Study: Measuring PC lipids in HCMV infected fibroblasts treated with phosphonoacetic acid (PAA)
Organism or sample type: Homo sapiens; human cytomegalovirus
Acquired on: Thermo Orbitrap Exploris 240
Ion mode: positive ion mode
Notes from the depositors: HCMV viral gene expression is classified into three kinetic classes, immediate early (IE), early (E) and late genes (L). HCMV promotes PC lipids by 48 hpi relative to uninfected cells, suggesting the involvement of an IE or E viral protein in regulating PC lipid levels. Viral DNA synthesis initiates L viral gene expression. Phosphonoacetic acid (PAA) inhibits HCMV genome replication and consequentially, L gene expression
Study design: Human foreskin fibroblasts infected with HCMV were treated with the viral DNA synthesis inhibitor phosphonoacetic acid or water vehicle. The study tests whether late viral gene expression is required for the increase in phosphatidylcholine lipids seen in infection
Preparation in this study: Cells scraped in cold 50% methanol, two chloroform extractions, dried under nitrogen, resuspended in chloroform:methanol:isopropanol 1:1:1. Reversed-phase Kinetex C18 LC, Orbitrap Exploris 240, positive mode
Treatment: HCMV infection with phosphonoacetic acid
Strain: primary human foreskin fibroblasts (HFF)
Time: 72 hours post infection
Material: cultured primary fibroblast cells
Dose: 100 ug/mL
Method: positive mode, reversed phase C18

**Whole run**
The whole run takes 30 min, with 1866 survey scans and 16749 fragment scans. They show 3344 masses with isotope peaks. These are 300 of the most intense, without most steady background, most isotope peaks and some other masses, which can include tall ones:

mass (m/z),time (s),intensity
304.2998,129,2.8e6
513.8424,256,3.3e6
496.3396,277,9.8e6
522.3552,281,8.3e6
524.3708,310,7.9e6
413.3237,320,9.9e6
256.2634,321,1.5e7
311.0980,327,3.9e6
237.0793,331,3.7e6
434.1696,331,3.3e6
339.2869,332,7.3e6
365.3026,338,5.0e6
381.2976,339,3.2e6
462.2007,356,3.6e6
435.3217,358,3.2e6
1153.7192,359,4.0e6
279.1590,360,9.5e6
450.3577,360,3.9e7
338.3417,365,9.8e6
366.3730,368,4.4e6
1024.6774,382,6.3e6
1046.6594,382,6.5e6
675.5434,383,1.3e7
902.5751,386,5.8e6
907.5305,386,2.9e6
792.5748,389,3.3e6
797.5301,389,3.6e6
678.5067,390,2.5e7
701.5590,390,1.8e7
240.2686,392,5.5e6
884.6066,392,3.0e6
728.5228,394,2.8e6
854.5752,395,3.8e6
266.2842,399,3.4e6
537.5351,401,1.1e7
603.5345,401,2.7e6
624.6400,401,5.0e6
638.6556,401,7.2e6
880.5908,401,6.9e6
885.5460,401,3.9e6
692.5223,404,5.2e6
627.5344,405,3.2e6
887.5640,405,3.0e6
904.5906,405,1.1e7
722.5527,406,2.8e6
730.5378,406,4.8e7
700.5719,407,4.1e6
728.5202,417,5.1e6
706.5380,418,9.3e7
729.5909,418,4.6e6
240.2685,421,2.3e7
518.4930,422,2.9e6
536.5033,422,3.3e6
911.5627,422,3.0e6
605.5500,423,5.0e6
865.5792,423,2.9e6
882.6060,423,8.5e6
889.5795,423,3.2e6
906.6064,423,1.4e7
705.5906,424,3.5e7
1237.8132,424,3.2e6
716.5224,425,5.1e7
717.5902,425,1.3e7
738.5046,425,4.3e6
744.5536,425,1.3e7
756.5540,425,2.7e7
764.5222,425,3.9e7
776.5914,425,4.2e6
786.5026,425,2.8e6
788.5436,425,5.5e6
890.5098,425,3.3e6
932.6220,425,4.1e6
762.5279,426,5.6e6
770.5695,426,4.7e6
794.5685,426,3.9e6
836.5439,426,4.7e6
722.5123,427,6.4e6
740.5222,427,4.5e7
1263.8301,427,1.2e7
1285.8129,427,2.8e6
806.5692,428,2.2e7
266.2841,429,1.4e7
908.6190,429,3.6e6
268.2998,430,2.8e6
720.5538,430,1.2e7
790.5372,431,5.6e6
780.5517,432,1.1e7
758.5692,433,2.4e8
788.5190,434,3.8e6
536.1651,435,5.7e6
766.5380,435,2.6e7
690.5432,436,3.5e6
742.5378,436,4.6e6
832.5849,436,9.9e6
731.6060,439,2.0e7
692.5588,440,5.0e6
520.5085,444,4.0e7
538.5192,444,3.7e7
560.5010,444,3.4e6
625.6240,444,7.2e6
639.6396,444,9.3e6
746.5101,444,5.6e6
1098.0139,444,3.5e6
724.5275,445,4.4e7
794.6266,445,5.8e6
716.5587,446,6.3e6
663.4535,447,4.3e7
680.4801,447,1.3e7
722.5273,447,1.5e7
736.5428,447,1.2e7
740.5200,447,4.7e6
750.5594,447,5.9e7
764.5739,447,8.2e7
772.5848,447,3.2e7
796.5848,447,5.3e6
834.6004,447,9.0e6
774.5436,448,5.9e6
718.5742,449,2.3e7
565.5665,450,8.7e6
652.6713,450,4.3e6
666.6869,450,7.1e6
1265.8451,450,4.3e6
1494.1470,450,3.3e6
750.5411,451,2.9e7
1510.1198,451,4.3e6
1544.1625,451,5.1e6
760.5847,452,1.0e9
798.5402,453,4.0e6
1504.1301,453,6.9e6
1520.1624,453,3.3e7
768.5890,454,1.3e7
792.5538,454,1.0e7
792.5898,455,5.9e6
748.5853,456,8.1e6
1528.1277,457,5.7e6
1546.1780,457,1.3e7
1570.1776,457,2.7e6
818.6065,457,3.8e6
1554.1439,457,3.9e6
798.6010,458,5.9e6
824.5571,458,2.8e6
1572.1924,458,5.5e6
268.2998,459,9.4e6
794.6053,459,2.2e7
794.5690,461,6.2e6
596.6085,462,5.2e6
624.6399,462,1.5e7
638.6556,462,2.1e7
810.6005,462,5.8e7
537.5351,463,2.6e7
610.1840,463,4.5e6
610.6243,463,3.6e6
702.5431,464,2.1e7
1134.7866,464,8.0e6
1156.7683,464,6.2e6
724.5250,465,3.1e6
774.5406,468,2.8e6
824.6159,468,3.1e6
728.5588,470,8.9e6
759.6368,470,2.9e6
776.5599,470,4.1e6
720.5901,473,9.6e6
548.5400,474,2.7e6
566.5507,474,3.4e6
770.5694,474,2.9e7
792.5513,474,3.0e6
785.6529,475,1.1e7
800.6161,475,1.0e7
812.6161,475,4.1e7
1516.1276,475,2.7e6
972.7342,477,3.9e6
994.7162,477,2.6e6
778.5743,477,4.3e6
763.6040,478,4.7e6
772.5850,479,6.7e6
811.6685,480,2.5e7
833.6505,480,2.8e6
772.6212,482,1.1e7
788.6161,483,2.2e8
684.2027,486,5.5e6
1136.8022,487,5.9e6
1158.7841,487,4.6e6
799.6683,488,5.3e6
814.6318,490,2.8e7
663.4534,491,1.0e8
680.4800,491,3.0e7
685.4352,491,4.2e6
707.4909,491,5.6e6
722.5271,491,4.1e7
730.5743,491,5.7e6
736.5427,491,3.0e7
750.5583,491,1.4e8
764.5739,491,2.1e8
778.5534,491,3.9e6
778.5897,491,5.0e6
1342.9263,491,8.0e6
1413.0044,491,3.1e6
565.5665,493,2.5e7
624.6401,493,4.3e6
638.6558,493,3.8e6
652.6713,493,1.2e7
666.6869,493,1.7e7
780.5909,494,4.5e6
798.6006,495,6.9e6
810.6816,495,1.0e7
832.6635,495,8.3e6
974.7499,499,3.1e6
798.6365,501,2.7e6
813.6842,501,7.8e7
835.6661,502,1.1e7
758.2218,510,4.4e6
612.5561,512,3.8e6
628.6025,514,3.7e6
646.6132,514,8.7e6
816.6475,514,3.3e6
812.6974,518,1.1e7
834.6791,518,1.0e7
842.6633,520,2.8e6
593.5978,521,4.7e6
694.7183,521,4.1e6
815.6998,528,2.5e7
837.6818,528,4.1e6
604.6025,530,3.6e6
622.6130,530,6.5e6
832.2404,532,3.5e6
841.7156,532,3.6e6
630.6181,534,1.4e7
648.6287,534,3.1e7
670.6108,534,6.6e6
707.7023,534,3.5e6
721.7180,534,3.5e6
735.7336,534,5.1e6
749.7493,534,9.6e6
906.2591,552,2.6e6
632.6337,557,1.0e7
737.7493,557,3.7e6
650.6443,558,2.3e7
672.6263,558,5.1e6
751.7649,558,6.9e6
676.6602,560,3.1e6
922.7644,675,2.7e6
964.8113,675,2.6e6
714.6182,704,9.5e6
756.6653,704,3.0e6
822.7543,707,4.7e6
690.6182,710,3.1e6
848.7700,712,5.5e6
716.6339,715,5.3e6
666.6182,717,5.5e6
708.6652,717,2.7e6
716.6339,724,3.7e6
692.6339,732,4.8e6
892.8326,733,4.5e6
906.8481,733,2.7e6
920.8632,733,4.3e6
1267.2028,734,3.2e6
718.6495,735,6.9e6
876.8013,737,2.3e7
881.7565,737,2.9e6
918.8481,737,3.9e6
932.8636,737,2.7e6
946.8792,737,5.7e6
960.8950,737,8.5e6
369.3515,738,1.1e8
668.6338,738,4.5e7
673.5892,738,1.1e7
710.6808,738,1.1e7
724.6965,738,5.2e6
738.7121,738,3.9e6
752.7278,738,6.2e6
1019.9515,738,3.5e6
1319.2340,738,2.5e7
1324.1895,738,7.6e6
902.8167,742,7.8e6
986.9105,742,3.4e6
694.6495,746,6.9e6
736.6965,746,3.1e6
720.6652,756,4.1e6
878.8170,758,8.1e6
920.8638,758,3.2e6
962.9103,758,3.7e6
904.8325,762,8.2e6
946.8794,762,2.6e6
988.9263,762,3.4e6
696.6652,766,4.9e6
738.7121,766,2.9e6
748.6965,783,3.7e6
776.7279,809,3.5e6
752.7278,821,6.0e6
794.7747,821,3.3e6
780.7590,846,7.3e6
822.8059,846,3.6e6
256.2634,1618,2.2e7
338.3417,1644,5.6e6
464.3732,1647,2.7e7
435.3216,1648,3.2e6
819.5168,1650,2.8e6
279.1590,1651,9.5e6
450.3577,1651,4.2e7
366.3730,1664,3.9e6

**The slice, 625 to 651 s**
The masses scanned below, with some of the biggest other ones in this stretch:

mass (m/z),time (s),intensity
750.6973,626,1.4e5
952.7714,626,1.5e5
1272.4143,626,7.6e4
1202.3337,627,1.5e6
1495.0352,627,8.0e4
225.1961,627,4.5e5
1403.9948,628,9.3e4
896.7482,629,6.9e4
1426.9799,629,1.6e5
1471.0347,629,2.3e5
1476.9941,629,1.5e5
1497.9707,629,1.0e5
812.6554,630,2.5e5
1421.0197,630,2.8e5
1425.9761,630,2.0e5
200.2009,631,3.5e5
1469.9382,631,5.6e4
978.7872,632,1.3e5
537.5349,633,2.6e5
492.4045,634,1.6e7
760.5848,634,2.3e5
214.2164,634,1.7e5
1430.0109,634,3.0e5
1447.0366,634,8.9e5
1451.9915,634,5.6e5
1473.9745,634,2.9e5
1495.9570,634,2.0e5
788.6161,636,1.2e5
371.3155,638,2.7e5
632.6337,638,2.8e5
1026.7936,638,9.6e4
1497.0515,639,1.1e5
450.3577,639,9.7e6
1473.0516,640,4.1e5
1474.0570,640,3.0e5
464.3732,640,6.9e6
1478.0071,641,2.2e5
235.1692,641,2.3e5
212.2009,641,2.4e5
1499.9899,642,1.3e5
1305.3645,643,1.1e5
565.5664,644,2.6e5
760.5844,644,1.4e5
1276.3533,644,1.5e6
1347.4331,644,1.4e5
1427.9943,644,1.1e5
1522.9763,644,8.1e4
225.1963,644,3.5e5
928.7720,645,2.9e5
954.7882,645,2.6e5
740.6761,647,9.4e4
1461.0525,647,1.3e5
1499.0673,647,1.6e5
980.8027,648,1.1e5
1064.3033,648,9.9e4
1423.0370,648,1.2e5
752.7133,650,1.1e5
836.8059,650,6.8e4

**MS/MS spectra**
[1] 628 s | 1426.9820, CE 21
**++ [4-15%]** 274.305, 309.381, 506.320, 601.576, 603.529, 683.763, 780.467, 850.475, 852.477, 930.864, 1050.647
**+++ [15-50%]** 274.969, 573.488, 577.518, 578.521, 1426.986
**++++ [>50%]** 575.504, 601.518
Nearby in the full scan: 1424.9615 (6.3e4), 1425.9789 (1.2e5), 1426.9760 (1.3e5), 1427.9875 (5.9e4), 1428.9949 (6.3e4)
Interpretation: Tentative composition C77H144NaO17P2+. What was isolated is the M+1 isotope of that ion.

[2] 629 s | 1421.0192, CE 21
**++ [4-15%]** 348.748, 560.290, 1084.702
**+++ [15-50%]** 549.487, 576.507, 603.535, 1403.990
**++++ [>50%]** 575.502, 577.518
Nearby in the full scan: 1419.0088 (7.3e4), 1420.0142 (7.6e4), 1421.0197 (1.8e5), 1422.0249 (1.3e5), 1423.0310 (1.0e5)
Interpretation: Tentative composition C77H148NO17P2+. Some main peaks are unassigned, so the spectrum may be mixed.

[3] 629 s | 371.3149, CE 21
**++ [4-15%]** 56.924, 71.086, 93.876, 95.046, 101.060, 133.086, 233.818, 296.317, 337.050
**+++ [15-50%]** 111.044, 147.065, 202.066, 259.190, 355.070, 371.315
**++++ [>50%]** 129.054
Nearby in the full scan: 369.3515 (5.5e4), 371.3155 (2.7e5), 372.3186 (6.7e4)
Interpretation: Formula C22H42O4, ion [M+H]+. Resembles Di(2-ethylhexyl) adipate (CCCCC(CC)COC(=O)CCCCC(=O)OCC(CC)CCCC) but not peak for peak; possibly an isomer. (Fatty Acyls).
Peak assignments:
- 71.086: C5H11+
- 101.060: C5H9O2+
- 111.044: C6H7O2+
- 129.054: C6H9O3+
- 147.065: C6H11O4+
- 259.190: C14H27O4+
- 371.315: C22H43O4+ (precursor)

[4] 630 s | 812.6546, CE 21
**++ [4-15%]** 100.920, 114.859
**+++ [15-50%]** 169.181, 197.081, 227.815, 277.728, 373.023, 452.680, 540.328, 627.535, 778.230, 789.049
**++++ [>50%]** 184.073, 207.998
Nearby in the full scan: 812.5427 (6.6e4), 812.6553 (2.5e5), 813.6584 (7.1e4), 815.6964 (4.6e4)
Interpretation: Formula only (level 4): ion C47H91NO7P+; adduct uncertain.
Peak assignments:
- 184.073: C5H15NO4P+
- 197.081: C10H13O4+

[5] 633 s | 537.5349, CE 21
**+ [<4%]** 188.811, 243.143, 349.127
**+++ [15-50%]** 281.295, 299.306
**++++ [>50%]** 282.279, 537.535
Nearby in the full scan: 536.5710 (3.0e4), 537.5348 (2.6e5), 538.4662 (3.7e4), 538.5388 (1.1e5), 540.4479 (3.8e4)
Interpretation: Composition C34H69N2O2+; not identified further. Confidence 1.00. Likely class: Fatty Acyls.
Peak assignments:
- 281.295: C18H37N2+
- 282.279: C18H36NO+
- 299.306: C18H39N2O+
- 537.535: C34H69N2O2+ (precursor)

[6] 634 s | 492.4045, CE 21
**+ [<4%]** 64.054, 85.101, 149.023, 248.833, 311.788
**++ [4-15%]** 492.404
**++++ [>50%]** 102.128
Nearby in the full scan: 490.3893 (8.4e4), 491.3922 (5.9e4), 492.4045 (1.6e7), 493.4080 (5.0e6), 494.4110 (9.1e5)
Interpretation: Tentative composition C30H54NO4+. Confidence 0.81.

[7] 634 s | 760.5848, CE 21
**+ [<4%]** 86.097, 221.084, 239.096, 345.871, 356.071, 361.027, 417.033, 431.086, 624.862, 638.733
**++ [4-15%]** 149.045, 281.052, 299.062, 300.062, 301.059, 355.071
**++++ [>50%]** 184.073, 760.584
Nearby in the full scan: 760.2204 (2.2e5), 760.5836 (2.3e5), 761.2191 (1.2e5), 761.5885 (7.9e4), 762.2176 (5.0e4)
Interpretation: Likely formula C42H82NO8P ([M+H]+, ion C42H83NO8P+). Confidence 0.94. Likely class: Glycerophospholipids.
Peak assignments:
- 149.045: C5H9O5+
- 184.073: C5H15NO4P+
- 760.584: C42H83NO8P+ (precursor)

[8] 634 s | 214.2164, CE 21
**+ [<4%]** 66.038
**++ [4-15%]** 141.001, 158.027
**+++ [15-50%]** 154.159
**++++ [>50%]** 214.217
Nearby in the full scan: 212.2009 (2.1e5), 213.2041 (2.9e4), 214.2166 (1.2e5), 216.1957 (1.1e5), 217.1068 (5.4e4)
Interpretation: Likely formula C13H27NO ([M+H]+, ion C13H28NO+). Confidence 0.94.
Peak assignments:
- 154.159: C10H20N+ (loss of C3H8O)
- 214.217: C13H28NO+ (precursor)

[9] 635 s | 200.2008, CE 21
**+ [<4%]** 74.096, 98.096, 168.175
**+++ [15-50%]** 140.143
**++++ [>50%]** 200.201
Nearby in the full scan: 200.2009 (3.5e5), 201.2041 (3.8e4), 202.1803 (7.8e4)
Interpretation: Composition C12H26NO+; not identified further. Confidence 1.00.
Peak assignments:
- 140.143: C9H18N+ (loss of C3H8O)
- 200.201: C12H26NO+ (precursor)

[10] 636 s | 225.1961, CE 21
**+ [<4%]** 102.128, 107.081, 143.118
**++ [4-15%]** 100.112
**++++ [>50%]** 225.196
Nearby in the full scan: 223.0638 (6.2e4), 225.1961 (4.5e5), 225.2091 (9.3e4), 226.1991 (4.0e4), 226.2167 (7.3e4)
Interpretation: [M+H]+ of C13H24N2O: Dicyclohexylurea, O=C(NC1CCCCC1)NC1CCCCC1. Confidence 0.92. Likely class: Organic carbonic acids and derivatives.
Peak assignments:
- 100.112: C6H14N+
- 102.128: C6H16N+
- 143.118: C7H15N2O+ (loss of C6H10)
- 225.196: C13H25N2O+ (precursor)
Candidates for C13H24N2O [M+H]+, with the chance of each:
- 0.92 Dicyclohexylurea, O=C(NC1CCCCC1)NC1CCCCC1
- 0.08 none of these

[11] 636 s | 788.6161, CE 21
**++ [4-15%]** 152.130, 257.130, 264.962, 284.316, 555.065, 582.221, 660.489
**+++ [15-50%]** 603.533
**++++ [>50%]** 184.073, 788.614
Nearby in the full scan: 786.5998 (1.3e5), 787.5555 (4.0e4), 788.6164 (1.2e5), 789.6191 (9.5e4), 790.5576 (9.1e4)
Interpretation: phosphatidylcholine; PC 36:1; C44H86NO8P; [M+H]+.
Peak assignments:
- 184.073: C5H15NO4P+
- 257.130: C13H22O3P+
- 603.533: C39H71O4+
- 788.614: C44H87NO8P+ (precursor)

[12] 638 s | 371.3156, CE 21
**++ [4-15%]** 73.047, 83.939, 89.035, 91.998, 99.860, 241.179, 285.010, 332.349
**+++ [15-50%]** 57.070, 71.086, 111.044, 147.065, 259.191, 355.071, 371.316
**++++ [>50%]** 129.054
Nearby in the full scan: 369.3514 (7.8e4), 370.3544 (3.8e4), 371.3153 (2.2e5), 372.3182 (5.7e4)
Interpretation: Level 3: C22H42O4 | [M+H]+ | Di(2-ethylhexyl) adipate or isomer | CCCCC(CC)COC(=O)CCCCC(=O)OCC(CC)CCCC. Compound class: Lipids and lipid-like molecules / Fatty Acyls.
Peak assignments:
- 57.070: C4H9+
- 71.086: C5H11+
- 111.044: C6H7O2+
- 129.054: C6H9O3+
- 147.065: C6H11O4+
- 241.179: C14H25O3+
- 259.191: C14H27O4+
- 371.316: C22H43O4+ (precursor)

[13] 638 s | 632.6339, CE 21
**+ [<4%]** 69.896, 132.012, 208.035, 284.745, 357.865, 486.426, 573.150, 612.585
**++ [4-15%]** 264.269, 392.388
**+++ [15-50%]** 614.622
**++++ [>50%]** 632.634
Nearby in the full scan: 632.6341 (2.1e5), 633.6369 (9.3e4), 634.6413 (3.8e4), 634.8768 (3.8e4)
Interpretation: Composition C42H82NO2+; not identified further. Confidence 0.98.
Peak assignments:
- 264.269: C18H34N+
- 392.388: C26H50NO+
- 614.622: C42H80NO+ (loss of H2O)
- 632.634: C42H82NO2+ (precursor)

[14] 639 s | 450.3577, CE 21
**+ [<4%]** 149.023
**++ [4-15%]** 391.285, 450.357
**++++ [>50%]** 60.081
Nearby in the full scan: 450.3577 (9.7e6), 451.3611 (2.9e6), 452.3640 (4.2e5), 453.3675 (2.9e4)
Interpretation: Composition C27H48NO4+; not identified further. Confidence 0.97.
Peak assignments:
- 60.081: C3H10N+
- 391.285: C24H39O4+ (loss of C3H9N)
- 450.357: C27H48NO4+ (precursor)

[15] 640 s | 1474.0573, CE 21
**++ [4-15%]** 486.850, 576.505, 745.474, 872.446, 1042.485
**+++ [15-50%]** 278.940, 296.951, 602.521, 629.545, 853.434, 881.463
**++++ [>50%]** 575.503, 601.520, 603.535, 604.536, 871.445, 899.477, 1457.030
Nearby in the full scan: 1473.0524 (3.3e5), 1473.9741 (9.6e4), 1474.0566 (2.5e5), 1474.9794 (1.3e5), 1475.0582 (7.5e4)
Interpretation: Tentative composition C81H152NO17P2+. What was isolated is the M+1 isotope of that ion.

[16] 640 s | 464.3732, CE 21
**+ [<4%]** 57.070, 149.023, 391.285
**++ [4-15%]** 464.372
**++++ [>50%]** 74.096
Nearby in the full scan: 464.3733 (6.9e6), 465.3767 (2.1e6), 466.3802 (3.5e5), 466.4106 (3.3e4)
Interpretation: Tentative composition C28H50NO4+. Confidence 0.78.
Peak assignments:
- 74.096: C4H12N+
- 464.372: C28H50NO4+ (precursor)

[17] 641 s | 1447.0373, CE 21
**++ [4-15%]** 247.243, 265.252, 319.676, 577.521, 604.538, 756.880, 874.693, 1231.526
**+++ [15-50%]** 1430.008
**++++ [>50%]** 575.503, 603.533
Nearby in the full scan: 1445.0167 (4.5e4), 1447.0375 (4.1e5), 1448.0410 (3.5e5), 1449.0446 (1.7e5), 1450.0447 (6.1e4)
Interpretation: Composition C79H150NO17P2+; not identified further. Some main peaks are unassigned, so the spectrum may be mixed.

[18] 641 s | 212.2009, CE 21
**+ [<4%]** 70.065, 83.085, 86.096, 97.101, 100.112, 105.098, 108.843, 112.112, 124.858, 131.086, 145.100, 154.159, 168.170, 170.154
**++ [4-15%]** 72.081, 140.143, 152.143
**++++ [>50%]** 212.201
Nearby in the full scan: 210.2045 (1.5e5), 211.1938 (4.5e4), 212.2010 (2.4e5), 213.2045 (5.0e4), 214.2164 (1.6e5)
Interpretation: Composition C13H26NO+; not identified further. Confidence 0.99.
Peak assignments:
- 70.065: C4H8N+
- 72.081: C4H10N+
- 83.085: C6H11+
- 86.096: C5H12N+
- 97.101: C7H13+
- 100.112: C6H14N+
- 112.112: C7H14N+
- 140.143: C9H18N+ (loss of C4H8O)
- 152.143: C10H18N+ (loss of C3H8O)
- 154.159: C10H20N+ (loss of C3H6O)
- 170.154: C10H20NO+ (loss of C3H6)
- 212.201: C13H26NO+ (precursor)

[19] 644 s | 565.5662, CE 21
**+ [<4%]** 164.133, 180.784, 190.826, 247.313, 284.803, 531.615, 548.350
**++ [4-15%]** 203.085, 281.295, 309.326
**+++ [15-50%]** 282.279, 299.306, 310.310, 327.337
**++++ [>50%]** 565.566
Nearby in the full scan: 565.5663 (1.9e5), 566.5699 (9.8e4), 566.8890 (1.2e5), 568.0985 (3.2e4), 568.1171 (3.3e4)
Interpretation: Likely N-[2-(hexadecanoylamino)ethyl]octadecanamide, CCCCCCCCCCCCCCCCCC(=O)NCCNC(=O)CCCCCCCCCCCCCCC or a close isomer (C36H72N2O2, [M+H]+). Confidence 0.71.
Peak assignments:
- 281.295: C18H37N2+
- 282.279: C18H36NO+
- 299.306: C18H39N2O+
- 309.326: C20H41N2+
- 310.310: C20H40NO+
- 327.337: C20H43N2O+
- 565.566: C36H73N2O2+ (precursor)

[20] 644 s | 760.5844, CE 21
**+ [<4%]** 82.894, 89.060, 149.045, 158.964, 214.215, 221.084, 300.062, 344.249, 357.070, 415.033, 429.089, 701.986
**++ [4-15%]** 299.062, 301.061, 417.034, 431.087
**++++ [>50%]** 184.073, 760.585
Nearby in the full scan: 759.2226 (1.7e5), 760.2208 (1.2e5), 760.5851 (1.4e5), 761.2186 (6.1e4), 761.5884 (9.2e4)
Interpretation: Likely formula C42H82NO8P ([M+H]+, ion C42H83NO8P+). Confidence 0.94. Likely class: Glycerophospholipids.
Peak assignments:
- 184.073: C5H15NO4P+
- 760.585: C42H83NO8P+ (precursor)

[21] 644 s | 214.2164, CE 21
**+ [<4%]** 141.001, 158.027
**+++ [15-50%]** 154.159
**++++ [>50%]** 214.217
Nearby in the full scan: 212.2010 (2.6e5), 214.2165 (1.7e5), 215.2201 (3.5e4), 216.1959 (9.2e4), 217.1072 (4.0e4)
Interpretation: Likely formula C13H27NO ([M+H]+, ion C13H28NO+). Confidence 0.94.
Peak assignments:
- 154.159: C10H20N+ (loss of C3H8O)
- 214.217: C13H28NO+ (precursor)

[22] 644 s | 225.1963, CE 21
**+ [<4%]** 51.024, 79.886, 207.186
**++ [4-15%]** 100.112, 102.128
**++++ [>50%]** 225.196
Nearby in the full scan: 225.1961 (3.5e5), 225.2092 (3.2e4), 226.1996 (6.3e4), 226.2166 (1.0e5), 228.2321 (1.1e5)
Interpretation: Composition C13H25N2O+; not identified further. Confidence 1.00.
Peak assignments:
- 51.024: C4H3+
- 100.112: C6H14N+
- 102.128: C6H16N+
- 207.186: C13H23N2+ (loss of H2O)
- 225.196: C13H25N2O+ (precursor)

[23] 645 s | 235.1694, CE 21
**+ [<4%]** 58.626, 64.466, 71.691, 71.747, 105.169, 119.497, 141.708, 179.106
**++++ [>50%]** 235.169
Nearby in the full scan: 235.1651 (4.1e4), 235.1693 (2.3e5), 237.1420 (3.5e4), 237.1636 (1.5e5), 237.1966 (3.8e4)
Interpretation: Composition C15H23O2+; not identified further. This scan alone may not settle the call.

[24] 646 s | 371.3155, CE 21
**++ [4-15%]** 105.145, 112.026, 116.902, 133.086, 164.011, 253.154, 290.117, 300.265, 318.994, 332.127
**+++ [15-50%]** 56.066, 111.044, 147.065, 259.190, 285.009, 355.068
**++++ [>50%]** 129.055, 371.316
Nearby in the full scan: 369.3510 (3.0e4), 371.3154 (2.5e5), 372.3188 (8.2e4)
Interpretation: Composition C22H43O4+; not identified further. Confidence 0.92.
Peak assignments:
- 111.044: C6H7O2+
- 129.055: C6H9O3+
- 147.065: C6H11O4+
- 259.190: C14H27O4+
- 371.316: C22H43O4+ (precursor)

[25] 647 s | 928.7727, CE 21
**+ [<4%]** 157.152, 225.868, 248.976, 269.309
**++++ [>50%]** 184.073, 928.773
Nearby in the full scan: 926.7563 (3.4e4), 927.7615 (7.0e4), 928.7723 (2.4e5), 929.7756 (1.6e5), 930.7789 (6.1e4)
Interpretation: phosphatidylcholine; PC 46:1; C54H106NO8P; [M+H]+.
Peak assignments:
- 184.073: C5H15NO4P+
- 928.773: C54H107NO8P+ (precursor)

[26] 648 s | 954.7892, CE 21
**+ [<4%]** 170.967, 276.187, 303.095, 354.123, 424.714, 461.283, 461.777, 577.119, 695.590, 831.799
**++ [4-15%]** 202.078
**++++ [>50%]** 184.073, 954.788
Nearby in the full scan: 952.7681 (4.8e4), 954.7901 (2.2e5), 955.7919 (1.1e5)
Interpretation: Tentative composition C56H109NO8P+. Confidence 0.77.
Peak assignments:
- 184.073: C5H15NO4P+
- 954.788: C56H109NO8P+ (precursor)

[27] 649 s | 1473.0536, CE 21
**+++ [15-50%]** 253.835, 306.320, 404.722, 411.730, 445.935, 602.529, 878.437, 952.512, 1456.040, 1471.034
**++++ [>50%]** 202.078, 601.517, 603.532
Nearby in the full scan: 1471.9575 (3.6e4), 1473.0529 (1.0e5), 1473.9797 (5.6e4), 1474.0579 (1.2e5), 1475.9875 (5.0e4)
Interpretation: Tentative composition C81H152NO17P2+.

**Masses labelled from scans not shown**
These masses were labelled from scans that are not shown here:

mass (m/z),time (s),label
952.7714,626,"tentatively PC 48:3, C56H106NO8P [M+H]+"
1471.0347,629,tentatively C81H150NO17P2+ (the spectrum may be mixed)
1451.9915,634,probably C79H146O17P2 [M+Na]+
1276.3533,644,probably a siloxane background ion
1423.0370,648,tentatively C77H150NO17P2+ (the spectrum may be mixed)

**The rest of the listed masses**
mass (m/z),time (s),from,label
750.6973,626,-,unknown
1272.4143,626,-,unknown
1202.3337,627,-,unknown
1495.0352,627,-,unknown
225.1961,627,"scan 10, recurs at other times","Dicyclohexylurea, C13H24N2O [M+H]+, usually a lab contaminant (perhaps background, or a peak's tail)"
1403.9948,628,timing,probably [M+H]+ of the molecule that gives 1421.0197 (tentatively C77H144O17P2)
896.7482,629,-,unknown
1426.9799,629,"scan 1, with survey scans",probably an isotope peak of 1425.9761
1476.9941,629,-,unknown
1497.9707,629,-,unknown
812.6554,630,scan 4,C47H91NO7P+
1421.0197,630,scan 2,"tentatively C77H148NO17P2+ (the spectrum may be mixed), which with 1403.9948 and 1425.9761 fits [M+NH4]+ of C77H144O17P2"
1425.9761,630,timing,probably [M+Na]+ of the molecule that gives 1421.0197 (tentatively C77H144O17P2)
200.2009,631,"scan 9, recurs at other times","C12H26NO+ (perhaps background, or a peak's tail)"
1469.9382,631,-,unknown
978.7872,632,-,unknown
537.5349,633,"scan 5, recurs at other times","C34H69N2O2+ (perhaps background, or a peak's tail)"
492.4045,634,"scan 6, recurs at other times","tentatively C30H54NO4+ (perhaps background, or a peak's tail)"
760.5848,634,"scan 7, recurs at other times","probably C42H82NO8P [M+H]+ (perhaps background, or a peak's tail)"
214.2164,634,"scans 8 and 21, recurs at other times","probably C13H27NO [M+H]+ (perhaps background, or a peak's tail)"
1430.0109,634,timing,probably [M+H]+ of the molecule that gives 1451.9915 (C79H146O17P2)
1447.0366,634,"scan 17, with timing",probably [M+NH4]+ of the molecule that gives 1451.9915 (C79H146O17P2)
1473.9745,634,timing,probably [M+2Na-H]+ of the molecule that gives 1451.9915 (C79H146O17P2)
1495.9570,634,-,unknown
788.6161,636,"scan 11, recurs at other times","PC 36:1, C44H86NO8P [M+H]+ (perhaps background, or a peak's tail)"
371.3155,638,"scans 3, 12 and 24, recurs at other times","tentatively Di(2-ethylhexyl) adipate or an isomer, C22H42O4 [M+H]+, usually a lab contaminant (perhaps background, or a peak's tail)"
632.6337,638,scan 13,C42H82NO2+
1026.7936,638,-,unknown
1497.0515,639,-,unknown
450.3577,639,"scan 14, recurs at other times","C27H48NO4+ (perhaps background, or a peak's tail)"
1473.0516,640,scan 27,"tentatively C81H152NO17P2+, which with 1478.0071 and 1499.9899 fits [M+NH4]+ of C81H148O17P2"
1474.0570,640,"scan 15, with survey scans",probably an isotope peak of 1473.0516
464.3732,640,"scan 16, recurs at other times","tentatively C28H50NO4+ (perhaps background, or a peak's tail)"
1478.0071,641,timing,probably [M+Na]+ of the molecule that gives 1473.0516 (tentatively C81H148O17P2)
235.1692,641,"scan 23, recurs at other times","probably C15H23O2+ (perhaps background, or a peak's tail)"
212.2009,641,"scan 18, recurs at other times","C13H26NO+ (perhaps background, or a peak's tail)"
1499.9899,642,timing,probably [M+2Na-H]+ of the molecule that gives 1473.0516 (tentatively C81H148O17P2)
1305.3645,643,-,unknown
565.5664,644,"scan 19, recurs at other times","likely N-[2-(hexadecanoylamino)ethyl]octadecanamide or an isomer, C36H72N2O2 [M+H]+, usually a lab contaminant (perhaps background, or a peak's tail)"
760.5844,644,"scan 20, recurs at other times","probably C42H82NO8P [M+H]+ (perhaps background, or a peak's tail)"
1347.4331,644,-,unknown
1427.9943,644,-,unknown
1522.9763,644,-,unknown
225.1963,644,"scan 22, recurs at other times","C13H25N2O+ (perhaps background, or a peak's tail)"
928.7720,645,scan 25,"PC 46:1, C54H106NO8P [M+H]+"
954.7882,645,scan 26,tentatively C56H109NO8P+
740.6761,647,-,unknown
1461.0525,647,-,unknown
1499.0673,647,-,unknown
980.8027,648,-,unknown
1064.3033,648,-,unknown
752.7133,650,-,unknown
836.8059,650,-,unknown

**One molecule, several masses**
- At 630 s, 3 masses probably come from one molecule, C77H144O17P2: 1421.0197 [M+NH4]+, 1403.9948 [M+H]+ and 1425.9761 [M+Na]+.
- At 634 s, 4 masses probably come from one molecule, C79H146O17P2: 1451.9915 [M+Na]+, 1430.0109 [M+H]+, 1447.0366 [M+NH4]+ and 1473.9745 [M+2Na-H]+.
- At 640 s, 3 masses probably come from one molecule, C81H148O17P2: 1473.0516 [M+NH4]+, 1478.0071 [M+Na]+ and 1499.9899 [M+2Na-H]+.